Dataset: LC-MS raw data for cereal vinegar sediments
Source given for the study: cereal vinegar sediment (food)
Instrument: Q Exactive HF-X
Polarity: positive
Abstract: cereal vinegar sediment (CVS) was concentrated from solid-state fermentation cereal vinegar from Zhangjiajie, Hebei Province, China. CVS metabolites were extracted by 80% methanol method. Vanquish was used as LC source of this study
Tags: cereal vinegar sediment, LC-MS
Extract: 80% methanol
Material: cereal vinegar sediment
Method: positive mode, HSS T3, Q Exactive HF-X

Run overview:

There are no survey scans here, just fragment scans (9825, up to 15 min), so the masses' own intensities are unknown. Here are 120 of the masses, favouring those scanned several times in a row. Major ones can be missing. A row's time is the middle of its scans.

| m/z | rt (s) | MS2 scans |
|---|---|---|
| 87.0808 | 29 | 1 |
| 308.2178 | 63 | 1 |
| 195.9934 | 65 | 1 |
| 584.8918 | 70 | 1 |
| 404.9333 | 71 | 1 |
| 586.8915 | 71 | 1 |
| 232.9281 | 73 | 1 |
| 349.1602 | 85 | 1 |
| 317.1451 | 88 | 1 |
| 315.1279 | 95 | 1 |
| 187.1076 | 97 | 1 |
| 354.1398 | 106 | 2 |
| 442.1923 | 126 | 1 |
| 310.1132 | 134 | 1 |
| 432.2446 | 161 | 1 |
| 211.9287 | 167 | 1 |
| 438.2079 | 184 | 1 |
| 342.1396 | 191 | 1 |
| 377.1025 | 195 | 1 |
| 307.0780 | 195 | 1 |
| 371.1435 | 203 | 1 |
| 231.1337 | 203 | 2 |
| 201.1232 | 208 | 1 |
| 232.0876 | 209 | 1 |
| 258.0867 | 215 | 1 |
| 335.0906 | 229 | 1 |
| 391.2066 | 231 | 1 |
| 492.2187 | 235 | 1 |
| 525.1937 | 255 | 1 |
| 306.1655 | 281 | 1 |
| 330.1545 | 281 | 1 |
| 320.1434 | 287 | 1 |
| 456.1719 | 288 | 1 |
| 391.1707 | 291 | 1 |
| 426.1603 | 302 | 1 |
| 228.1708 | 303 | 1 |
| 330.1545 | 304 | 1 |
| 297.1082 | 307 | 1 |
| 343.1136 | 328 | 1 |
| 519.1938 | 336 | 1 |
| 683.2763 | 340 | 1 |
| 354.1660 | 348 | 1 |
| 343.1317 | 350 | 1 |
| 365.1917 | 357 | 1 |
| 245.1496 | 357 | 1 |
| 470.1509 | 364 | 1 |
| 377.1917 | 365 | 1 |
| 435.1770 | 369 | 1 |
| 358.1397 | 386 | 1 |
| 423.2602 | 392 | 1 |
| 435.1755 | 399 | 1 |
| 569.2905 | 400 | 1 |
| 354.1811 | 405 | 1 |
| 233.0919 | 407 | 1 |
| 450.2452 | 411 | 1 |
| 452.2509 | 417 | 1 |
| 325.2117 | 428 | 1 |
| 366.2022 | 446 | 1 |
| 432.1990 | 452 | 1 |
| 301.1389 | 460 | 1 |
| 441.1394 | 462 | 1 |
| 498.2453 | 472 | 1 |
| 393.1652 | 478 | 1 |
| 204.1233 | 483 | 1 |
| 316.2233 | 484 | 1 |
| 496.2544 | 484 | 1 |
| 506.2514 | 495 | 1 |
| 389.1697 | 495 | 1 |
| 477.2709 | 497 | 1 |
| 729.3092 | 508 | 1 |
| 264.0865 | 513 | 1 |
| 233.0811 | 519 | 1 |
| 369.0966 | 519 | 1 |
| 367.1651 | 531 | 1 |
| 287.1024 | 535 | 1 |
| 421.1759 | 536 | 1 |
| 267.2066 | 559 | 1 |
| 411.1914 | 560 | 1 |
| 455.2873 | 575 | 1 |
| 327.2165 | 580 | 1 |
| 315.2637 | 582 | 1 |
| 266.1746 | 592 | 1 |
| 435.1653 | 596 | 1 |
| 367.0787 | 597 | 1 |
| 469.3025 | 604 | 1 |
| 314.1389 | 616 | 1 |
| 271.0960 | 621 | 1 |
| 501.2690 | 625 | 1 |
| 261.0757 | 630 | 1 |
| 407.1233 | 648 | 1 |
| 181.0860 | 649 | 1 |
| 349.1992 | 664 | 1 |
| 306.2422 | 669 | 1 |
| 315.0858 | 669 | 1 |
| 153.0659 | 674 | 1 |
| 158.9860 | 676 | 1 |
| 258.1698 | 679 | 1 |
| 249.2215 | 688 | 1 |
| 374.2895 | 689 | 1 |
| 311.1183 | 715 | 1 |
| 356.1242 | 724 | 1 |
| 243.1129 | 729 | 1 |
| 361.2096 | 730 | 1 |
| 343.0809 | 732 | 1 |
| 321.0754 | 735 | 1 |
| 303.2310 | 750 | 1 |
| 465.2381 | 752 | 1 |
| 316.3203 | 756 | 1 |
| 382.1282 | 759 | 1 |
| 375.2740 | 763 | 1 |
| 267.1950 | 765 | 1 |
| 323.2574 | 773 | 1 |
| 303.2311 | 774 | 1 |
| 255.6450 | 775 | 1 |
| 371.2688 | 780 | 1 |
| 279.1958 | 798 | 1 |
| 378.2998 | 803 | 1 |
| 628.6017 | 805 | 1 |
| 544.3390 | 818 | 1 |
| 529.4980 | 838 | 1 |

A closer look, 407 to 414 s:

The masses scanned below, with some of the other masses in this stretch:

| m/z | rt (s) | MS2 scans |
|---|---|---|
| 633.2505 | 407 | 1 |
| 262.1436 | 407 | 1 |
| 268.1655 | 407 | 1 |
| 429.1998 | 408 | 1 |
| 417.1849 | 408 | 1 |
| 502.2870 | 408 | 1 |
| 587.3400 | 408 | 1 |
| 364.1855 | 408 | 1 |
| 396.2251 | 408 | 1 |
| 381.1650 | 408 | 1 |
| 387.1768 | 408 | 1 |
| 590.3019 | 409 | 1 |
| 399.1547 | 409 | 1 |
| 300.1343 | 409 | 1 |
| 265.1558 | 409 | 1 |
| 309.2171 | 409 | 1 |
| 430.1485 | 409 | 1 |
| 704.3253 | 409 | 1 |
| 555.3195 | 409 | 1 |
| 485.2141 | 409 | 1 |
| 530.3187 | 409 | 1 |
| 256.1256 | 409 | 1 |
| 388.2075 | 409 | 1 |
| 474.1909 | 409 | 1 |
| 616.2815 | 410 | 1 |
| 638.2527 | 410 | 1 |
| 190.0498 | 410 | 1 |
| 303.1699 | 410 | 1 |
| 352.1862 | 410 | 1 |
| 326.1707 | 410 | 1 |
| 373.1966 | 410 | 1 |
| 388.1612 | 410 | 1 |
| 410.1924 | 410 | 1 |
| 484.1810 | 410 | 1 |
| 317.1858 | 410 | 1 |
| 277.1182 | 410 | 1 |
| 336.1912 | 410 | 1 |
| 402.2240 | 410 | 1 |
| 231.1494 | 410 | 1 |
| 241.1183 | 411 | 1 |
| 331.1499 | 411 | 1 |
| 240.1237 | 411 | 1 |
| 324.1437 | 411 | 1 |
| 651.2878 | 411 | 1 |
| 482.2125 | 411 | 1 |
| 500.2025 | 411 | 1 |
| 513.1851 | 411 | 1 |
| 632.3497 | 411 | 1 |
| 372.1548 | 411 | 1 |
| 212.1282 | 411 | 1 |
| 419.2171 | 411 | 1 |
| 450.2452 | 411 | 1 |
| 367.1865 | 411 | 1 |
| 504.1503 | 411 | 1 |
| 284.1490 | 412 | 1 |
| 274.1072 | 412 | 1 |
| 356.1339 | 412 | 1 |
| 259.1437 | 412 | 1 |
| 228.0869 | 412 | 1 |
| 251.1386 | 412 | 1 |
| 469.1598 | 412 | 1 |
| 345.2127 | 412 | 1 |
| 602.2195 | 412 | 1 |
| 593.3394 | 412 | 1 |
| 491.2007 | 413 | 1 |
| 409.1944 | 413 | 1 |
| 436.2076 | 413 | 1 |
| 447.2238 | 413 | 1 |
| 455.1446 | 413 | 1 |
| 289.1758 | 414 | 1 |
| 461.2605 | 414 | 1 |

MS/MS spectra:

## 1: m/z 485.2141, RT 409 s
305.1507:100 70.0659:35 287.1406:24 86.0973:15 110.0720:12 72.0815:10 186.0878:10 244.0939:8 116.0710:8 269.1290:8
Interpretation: Likely formula C22H32N2O10 ([M+H]+, ion C22H33N2O10+).
Peaks: 305.1507 C16H21N2O4+ | 287.1406 C16H19N2O3+ | 116.0710 C5H10NO2+ | 86.0973 C5H12N+ | 72.0815 C4H10N+ | 70.0659 C4H8N+

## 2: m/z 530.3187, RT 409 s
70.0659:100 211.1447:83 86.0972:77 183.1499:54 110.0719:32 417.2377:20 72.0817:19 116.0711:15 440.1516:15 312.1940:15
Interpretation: Likely formula C24H43N5O8 ([M+H]+, ion C24H44N5O8+). Likely class: Polypeptides.
Peaks: 312.1940 C15H26N3O4+ | 211.1447 C11H19N2O2+ | 183.1499 C10H19N2O+ | 116.0711 C5H10NO2+ | 110.0719 C5H8N3+ | 86.0972 C5H12N+ | 72.0817 C4H10N+ | 70.0659 C4H8N+

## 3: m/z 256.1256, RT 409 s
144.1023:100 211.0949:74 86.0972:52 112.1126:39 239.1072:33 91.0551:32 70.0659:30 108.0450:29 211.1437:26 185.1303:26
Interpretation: By mass alone: 144.1023 C7H14NO2+, 86.0972 C5H12N+, 70.0659 C4H8N+. No formula scored well. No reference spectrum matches.

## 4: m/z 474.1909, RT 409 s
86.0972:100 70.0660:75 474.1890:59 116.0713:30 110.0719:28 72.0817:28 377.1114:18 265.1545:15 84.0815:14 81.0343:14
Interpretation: By mass alone: 116.0713 C5H10NO2+, 110.0719 C5H8N3+, 86.0972 C5H12N+, 84.0815 C5H10N+, 81.0343 C5H5O+, 72.0817 C4H10N+, 70.0660 C4H8N+. No formula scored well. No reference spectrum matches.

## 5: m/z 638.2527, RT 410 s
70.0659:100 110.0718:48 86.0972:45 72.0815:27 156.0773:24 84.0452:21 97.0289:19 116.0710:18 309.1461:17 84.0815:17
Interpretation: By mass alone: 156.0773 C6H10N3O2+, 116.0710 C5H10NO2+, 110.0718 C5H8N3+, 97.0289 C5H5O2+, 86.0972 C5H12N+, 84.0815 C5H10N+, 84.0452 C4H6NO+, 72.0815 C4H10N+, 70.0659 C4H8N+. Ranked ion formulas (unconfirmed): C33H40N3O8S+ 0.27. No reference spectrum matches.

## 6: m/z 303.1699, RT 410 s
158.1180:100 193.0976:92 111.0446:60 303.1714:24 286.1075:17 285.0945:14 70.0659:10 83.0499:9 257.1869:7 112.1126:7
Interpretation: Likely formula C17H22N2O3 ([M+H]+, ion C17H23N2O3+).
Peaks: 303.1714 C17H23N2O3+ precursor | 193.0976 C10H13N2O2+ | 158.1180 C8H16NO2+ | 112.1126 C7H14N+ | 111.0446 C6H7O2+ | 83.0499 C5H7O+ | 70.0659 C4H8N+

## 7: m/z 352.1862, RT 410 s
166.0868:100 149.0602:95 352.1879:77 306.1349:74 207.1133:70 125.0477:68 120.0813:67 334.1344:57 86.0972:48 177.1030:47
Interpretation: By mass alone: 120.0813 C8H10N+, 86.0972 C5H12N+. Ranked ion formulas (unconfirmed): C17H26N3O5+ 0.43. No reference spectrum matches.

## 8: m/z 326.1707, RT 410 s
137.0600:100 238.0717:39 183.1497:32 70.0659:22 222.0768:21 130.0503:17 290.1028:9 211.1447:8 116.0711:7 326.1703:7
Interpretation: Best ion formula, uncertain: C15H24N3O5+.
Peaks: 326.1703 C15H24N3O5+ precursor | 238.0717 C11H12NO5+ (loss of C4H12N2) | 222.0768 C11H12NO4+ | 211.1447 C11H19N2O2+ | 183.1497 C10H19N2O+ | 137.0600 C8H9O2+ | 130.0503 C5H8NO3+ | 116.0711 C5H10NO2+ | 70.0659 C4H8N+

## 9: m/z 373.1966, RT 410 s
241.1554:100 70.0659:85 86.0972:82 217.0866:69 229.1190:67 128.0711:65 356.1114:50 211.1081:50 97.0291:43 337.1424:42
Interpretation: Precursor loses C5H8O4 to 241.1554. By mass alone: 128.0711 C6H10NO2+, 97.0291 C5H5O2+, 86.0972 C5H12N+, 70.0659 C4H8N+. Ranked ion formulas (unconfirmed): C17H29N2O7+ 0.17. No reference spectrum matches.

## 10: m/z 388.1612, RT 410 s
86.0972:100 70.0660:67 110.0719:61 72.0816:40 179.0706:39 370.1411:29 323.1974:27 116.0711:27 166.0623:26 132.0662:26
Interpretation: By mass alone: 132.0662 C5H10NO3+, 116.0711 C5H10NO2+, 110.0719 C5H8N3+, 86.0972 C5H12N+, 72.0816 C4H10N+, 70.0660 C4H8N+. Ranked ion formulas (unconfirmed): C18H22N5O5+ 0.21. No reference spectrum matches.

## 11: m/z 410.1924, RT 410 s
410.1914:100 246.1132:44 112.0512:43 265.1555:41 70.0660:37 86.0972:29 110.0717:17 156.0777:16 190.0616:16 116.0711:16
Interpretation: By mass alone: 156.0777 C6H10N3O2+, 116.0711 C5H10NO2+, 112.0512 C4H6N3O+, 110.0717 C5H8N3+, 86.0972 C5H12N+, 70.0660 C4H8N+. Ranked ion formulas (unconfirmed): C19H28N3O7+ 0.49. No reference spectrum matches.

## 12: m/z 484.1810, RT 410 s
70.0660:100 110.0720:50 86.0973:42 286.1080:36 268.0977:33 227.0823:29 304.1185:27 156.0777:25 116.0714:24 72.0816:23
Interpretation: Precursor loses C6H12O6 to 304.1185. By mass alone: 156.0777 C6H10N3O2+, 116.0714 C5H10NO2+, 110.0720 C5H8N3+, 86.0973 C5H12N+, 72.0816 C4H10N+, 70.0660 C4H8N+. No formula scored well. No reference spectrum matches.

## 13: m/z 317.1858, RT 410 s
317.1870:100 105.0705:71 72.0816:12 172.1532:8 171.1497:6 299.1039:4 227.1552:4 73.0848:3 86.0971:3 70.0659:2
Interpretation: Ranked ion formulas (unconfirmed): C18H25N2O3+ 0.88. Top candidate: [M+H]+ of C18H24N2O3. If C18H25N2O3+: assigned product ions: 227.1552 C15H19N2+, 171.1497 C9H19N2O+, 105.0705 C8H9+, 72.0816 C4H10N+. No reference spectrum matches.

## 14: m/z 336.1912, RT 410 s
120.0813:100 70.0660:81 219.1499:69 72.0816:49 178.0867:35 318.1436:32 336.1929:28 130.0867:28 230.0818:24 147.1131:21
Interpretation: Best ion formula, uncertain: C17H26N3O4+.
Ranked candidates for C17H25N3O4 [M+H]+: CC(=O)NC(Cc1ccccc1)C(=O)NC(CCCCN)C(=O)O, p=0.09 | Phe-Val-Ala, CC(NC(=O)C(NC(=O)C(N)Cc1ccccc1)C(C)C)C(=O)O, p=0.07 | Val-Phe-Ala, CC(NC(=O)C(Cc1ccccc1)NC(=O)C(N)C(C)C)C(=O)O, p=0.04 | not listed, p=0.80
Peaks: 336.1929 C17H26N3O4+ precursor | 219.1499 C13H19N2O+ | 178.0867 C10H12NO2+ | 147.1131 C6H15N2O2+ | 130.0867 C6H12NO2+ | 120.0813 C8H10N+ | 72.0816 C4H10N+ | 70.0660 C4H8N+

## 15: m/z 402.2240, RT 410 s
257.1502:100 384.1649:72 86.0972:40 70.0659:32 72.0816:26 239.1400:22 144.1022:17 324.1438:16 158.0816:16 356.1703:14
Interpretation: By mass alone: 158.0816 C7H12NO3+, 86.0972 C5H12N+, 72.0816 C4H10N+, 70.0659 C4H8N+. No formula scored well. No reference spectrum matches.

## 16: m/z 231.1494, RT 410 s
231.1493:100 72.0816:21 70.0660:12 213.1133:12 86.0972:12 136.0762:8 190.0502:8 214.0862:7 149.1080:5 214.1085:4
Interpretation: By mass alone: 149.1080 C9H13N2+, 136.0762 C8H10NO+, 86.0972 C5H12N+, 72.0816 C4H10N+, 70.0660 C4H8N+. No formula scored well. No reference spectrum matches.

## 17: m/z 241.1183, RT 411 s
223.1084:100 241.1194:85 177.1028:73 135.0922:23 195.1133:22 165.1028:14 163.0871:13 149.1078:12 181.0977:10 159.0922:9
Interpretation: Composition C11H17N2O4+; not identified further.
Peaks: 241.1194 C11H17N2O4+ precursor | 223.1084 C11H15N2O3+ (loss of H2O) | 195.1133 C10H15N2O2+ (loss of CH2O2) | 181.0977 C9H13N2O2+ (loss of C2H4O2) | 177.1028 C10H13N2O+ (loss of CH2O2 + H2O) | 165.1028 C9H13N2O+ (loss of C2H4O3) | 163.0871 C9H11N2O+ (loss of C2H6O3) | 159.0922 C10H11N2+ | 149.1078 C9H13N2+ (loss of C2H4O4) | 135.0922 C8H11N2+

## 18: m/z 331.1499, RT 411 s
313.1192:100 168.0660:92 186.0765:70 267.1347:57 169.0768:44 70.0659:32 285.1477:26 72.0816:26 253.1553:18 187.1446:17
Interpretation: Likely formula C14H22N2O7 ([M+H]+, ion C14H23N2O7+).
Peaks: 267.1347 C13H19N2O4+ (loss of CH2O2 + H2O) | 253.1553 C13H21N2O3+ (loss of CH2O4) | 187.1446 C9H19N2O2+ | 186.0765 C8H12NO4+ | 169.0768 C11H9N2+ | 168.0660 C8H10NO3+ | 72.0816 C4H10N+ | 70.0659 C4H8N+

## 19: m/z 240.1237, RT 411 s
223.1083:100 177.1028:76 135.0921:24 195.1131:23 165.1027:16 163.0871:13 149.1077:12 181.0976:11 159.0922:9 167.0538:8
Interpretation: Best ion formula, uncertain: C12H18NO4+. This scan alone may not settle the call. Some main peaks are unassigned, so the spectrum may be mixed.

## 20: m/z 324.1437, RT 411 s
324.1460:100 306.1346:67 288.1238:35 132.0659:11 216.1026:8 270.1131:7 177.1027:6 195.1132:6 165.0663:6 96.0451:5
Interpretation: Likely formula C16H21NO6 ([M+H]+, ion C16H22NO6+).
Peaks: 324.1460 C16H22NO6+ precursor | 306.1346 C16H20NO5+ (loss of H2O) | 288.1238 C16H18NO4+ (loss of 2 H2O) | 270.1131 C16H16NO3+ (loss of 3 H2O) | 216.1026 C13H14NO2+ | 132.0659 C5H10NO3+ | 96.0451 C5H6NO+

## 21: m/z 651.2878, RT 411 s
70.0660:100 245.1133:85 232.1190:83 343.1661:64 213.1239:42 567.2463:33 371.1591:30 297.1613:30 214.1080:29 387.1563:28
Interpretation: By mass alone: 70.0660 C4H8N+. No formula scored well. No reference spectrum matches.

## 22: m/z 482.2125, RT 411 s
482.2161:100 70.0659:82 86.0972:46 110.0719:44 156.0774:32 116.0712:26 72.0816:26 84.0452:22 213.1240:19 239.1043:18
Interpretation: By mass alone: 156.0774 C6H10N3O2+, 116.0712 C5H10NO2+, 110.0719 C5H8N3+, 86.0972 C5H12N+, 84.0452 C4H6NO+, 72.0816 C4H10N+, 70.0659 C4H8N+. Ranked ion formulas (unconfirmed): C22H32N3O9+ 0.20. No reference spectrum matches.

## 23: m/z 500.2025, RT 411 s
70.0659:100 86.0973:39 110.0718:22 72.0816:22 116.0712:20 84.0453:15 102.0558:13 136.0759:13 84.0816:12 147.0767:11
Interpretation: By mass alone: 147.0767 C5H11N2O3+, 116.0712 C5H10NO2+, 110.0718 C5H8N3+, 102.0558 C4H8NO2+, 86.0973 C5H12N+, 84.0816 C5H10N+, 84.0453 C4H6NO+, 72.0816 C4H10N+, 70.0659 C4H8N+. Ranked ion formulas (unconfirmed): C25H30N3O8+ 0.41. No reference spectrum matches.

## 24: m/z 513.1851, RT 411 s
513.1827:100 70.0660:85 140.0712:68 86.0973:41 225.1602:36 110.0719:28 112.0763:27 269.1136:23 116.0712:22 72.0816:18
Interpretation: By mass alone: 140.0712 C7H10NO2+, 116.0712 C5H10NO2+, 112.0763 C6H10NO+, 110.0719 C5H8N3+, 86.0973 C5H12N+, 72.0816 C4H10N+, 70.0660 C4H8N+. No formula scored well. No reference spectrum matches.

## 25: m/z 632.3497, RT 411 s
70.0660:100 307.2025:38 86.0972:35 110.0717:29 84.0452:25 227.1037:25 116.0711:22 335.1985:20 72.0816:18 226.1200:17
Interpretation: By mass alone: 116.0711 C5H10NO2+, 110.0717 C5H8N3+, 86.0972 C5H12N+, 84.0452 C4H6NO+, 72.0816 C4H10N+, 70.0660 C4H8N+. Ranked ion formulas (unconfirmed): C28H50N5O11+ 0.11. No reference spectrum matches.

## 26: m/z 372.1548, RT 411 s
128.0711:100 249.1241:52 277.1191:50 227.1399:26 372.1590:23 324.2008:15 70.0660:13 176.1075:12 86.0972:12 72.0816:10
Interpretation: Ranked ion formulas (unconfirmed): C19H22N3O5+ 0.53. Top candidate: [M+H]+ of C19H21N3O5. If C19H22N3O5+: assigned product ions: 277.1191 C14H17N2O4+, 249.1241 C13H17N2O3+, 176.1075 C11H14NO+, 128.0711 C6H10NO2+, 86.0972 C5H12N+, 72.0816 C4H10N+, 70.0660 C4H8N+. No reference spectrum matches.

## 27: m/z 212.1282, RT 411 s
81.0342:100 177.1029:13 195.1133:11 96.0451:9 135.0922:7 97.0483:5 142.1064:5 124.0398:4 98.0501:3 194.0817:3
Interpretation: By mass alone: 135.0922 C8H11N2+, 96.0451 C5H6NO+, 81.0342 C5H5O+. Ranked ion formulas (unconfirmed): C11H18NO3+ 0.37. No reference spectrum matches.

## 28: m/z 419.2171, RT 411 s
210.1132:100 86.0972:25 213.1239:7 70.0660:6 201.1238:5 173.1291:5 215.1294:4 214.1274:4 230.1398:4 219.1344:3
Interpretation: Possibly a dimer of the ion at 210.1132. By mass alone: 86.0972 C5H12N+, 70.0660 C4H8N+. Ranked ion formulas (unconfirmed): C22H31N2O6+ 0.36. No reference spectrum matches.

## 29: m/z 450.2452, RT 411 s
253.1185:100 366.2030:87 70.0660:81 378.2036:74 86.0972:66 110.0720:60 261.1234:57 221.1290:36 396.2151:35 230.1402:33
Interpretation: Best ion formula, uncertain: C19H36N3O9+. Another ion of the same compound would help confirm this.
Peaks: 396.2151 C19H30N3O6+ (loss of 3 H2O) | 378.2036 C19H28N3O5+ | 366.2030 C18H28N3O5+ | 230.1402 C11H20NO4+ | 221.1290 C12H17N2O2+ | 110.0720 C5H8N3+ | 86.0972 C5H12N+ | 70.0660 C4H8N+

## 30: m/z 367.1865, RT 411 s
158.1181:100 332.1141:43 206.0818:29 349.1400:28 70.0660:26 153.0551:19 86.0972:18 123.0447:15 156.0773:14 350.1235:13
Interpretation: Likely formula C18H26N2O6 ([M+H]+, ion C18H27N2O6+).
Peaks: 206.0818 C11H12NO3+ | 158.1181 C8H16NO2+ | 153.0551 C8H9O3+ | 123.0447 C7H7O2+ | 86.0972 C5H12N+ | 70.0660 C4H8N+

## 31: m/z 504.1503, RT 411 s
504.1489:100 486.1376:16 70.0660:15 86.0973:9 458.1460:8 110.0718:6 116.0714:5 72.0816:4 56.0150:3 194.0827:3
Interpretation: Precursor loses CH2O2 to 458.1460. By mass alone: 116.0714 C5H10NO2+, 110.0718 C5H8N3+, 86.0973 C5H12N+, 72.0816 C4H10N+, 70.0660 C4H8N+. No formula scored well. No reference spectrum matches.

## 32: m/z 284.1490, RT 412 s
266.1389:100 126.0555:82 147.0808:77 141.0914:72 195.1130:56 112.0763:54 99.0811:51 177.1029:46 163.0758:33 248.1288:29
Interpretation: Best ion formula, uncertain: C14H22NO5+.
Peaks: 266.1389 C14H20NO4+ (loss of H2O) | 248.1288 C14H18NO3+ (loss of 2 H2O) | 163.0758 C10H11O2+ | 147.0808 C10H11O+ | 141.0914 C8H13O2+ | 126.0555 C6H8NO2+ | 112.0763 C6H10NO+ | 99.0811 C6H11O+

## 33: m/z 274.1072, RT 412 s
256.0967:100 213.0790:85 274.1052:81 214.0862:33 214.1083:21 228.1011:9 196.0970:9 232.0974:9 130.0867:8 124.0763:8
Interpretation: Precursor loses C2H4O2 to 214.0862. By mass alone: 130.0867 C6H12NO2+, 124.0763 C7H10NO+. No formula scored well. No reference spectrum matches.

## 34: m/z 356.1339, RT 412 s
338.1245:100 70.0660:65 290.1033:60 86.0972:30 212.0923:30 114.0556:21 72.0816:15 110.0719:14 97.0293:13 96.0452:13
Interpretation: Best ion formula, uncertain: C16H22NO8+.
Peaks: 338.1245 C16H20NO7+ (loss of H2O) | 290.1033 C15H16NO5+ | 212.0923 C10H14NO4+ | 114.0556 C5H8NO2+ | 97.0293 C5H5O2+ | 96.0452 C5H6NO+ | 86.0972 C5H12N+ | 72.0816 C4H10N+ | 70.0660 C4H8N+

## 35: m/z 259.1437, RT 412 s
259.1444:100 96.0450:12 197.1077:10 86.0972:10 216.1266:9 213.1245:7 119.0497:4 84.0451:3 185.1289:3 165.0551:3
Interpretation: Best ion formula, uncertain: C15H19N2O2+. Another ion of the same compound would help confirm this.
Peaks: 259.1444 C15H19N2O2+ precursor | 216.1266 C13H16N2O+• | 197.1077 C13H13N2+ (loss of C2H6O2) | 119.0497 C8H7O+ | 96.0450 C5H6NO+ | 86.0972 C5H12N+ | 84.0451 C4H6NO+

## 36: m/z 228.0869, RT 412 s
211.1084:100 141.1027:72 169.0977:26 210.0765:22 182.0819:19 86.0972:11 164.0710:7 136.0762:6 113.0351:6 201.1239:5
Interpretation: Best ion formula, uncertain: C10H14NO5+. This spectrum alone may not be enough to confirm it. Some main peaks are unassigned, so the spectrum may be mixed.

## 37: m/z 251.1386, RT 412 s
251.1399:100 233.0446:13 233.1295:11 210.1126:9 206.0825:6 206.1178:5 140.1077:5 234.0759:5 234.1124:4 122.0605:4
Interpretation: Best ion formula, uncertain: C13H19N2O3+.
Peaks: 251.1399 C13H19N2O3+ precursor | 233.1295 C13H17N2O2+ (loss of H2O) | 210.1126 C11H16NO3+ (loss of C2H3N) | 206.1178 C12H16NO2+ (loss of CH3NO) | 206.0825 C11H12NO3+ (loss of C2H7N) | 140.1077 C8H14NO+ | 122.0605 C7H8NO+

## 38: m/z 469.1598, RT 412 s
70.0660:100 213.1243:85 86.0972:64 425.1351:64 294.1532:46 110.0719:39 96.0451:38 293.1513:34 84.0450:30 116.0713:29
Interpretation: By mass alone: 116.0713 C5H10NO2+, 110.0719 C5H8N3+, 96.0451 C5H6NO+, 86.0972 C5H12N+, 84.0450 C4H6NO+, 70.0660 C4H8N+. No formula scored well. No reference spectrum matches.

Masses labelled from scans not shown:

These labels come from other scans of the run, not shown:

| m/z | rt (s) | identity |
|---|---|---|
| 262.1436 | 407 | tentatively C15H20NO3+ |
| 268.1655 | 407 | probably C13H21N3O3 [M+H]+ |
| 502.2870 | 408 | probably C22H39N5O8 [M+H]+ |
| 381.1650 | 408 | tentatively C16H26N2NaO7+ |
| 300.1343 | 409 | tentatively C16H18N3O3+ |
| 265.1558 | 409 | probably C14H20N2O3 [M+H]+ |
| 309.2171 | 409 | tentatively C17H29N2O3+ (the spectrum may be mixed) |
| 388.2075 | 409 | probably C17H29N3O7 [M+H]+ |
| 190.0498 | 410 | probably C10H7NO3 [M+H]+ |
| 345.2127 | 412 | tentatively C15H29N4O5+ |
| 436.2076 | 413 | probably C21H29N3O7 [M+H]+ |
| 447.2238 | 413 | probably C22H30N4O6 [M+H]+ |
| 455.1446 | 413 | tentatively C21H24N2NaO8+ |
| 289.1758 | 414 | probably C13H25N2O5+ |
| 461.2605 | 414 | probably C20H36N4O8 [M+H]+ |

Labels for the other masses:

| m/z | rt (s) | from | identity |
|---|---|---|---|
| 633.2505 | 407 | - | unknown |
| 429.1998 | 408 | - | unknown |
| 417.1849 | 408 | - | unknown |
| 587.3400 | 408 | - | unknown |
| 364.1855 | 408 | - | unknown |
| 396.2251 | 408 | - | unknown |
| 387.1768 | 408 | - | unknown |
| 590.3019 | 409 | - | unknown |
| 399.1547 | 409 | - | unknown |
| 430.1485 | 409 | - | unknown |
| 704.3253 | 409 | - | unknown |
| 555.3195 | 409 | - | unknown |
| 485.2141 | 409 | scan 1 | probably C22H32N2O10 [M+H]+ |
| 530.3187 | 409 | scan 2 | probably C24H43N5O8 [M+H]+ |
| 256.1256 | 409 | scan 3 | unknown |
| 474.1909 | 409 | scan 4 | unknown |
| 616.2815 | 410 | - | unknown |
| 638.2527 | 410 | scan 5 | unknown |
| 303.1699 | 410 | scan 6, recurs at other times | probably C17H22N2O3 [M+H]+ (perhaps background, or a peak's tail) |
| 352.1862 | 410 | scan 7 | unknown |
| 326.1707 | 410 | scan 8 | tentatively C15H24N3O5+ |
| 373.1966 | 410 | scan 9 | unknown |
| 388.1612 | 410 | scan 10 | unknown |
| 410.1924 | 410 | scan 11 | unknown |
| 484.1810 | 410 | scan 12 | unknown |
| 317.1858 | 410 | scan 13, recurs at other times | unknown (perhaps background, or a peak's tail) |
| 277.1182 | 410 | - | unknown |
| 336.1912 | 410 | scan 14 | tentatively C17H26N3O4+ |
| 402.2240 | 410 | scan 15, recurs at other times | unknown (perhaps background, or a peak's tail) |
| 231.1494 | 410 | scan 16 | unknown |
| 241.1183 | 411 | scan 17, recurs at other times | C11H17N2O4+ (perhaps background, or a peak's tail) |
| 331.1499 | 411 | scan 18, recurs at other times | probably C14H22N2O7 [M+H]+ (perhaps background, or a peak's tail) |
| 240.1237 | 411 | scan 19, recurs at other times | tentatively C12H18NO4+ (the spectrum may be mixed) (perhaps background, or a peak's tail) |
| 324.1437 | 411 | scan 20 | probably C16H21NO6 [M+H]+ |
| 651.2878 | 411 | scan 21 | unknown |
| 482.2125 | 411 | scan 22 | unknown |
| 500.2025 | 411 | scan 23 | unknown |
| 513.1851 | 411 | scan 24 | unknown |
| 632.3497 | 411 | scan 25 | unknown |
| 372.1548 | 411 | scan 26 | unknown |
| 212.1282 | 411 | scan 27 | unknown |
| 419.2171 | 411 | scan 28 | unknown |
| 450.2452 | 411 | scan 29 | tentatively C19H36N3O9+ |
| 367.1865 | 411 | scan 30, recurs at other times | probably C18H26N2O6 [M+H]+ (perhaps background, or a peak's tail) |
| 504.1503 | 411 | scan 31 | unknown |
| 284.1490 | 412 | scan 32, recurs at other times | tentatively C14H22NO5+ (perhaps background, or a peak's tail) |
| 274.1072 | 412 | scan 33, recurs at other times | unknown (perhaps background, or a peak's tail) |
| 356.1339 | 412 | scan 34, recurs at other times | tentatively C16H22NO8+ (perhaps background, or a peak's tail) |
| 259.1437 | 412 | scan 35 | tentatively C15H19N2O2+ |
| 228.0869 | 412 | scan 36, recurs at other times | tentatively C10H14NO5+ (the spectrum may be mixed) (perhaps background, or a peak's tail) |
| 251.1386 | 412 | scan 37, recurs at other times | tentatively C13H19N2O3+ (perhaps background, or a peak's tail) |
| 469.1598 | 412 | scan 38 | unknown |
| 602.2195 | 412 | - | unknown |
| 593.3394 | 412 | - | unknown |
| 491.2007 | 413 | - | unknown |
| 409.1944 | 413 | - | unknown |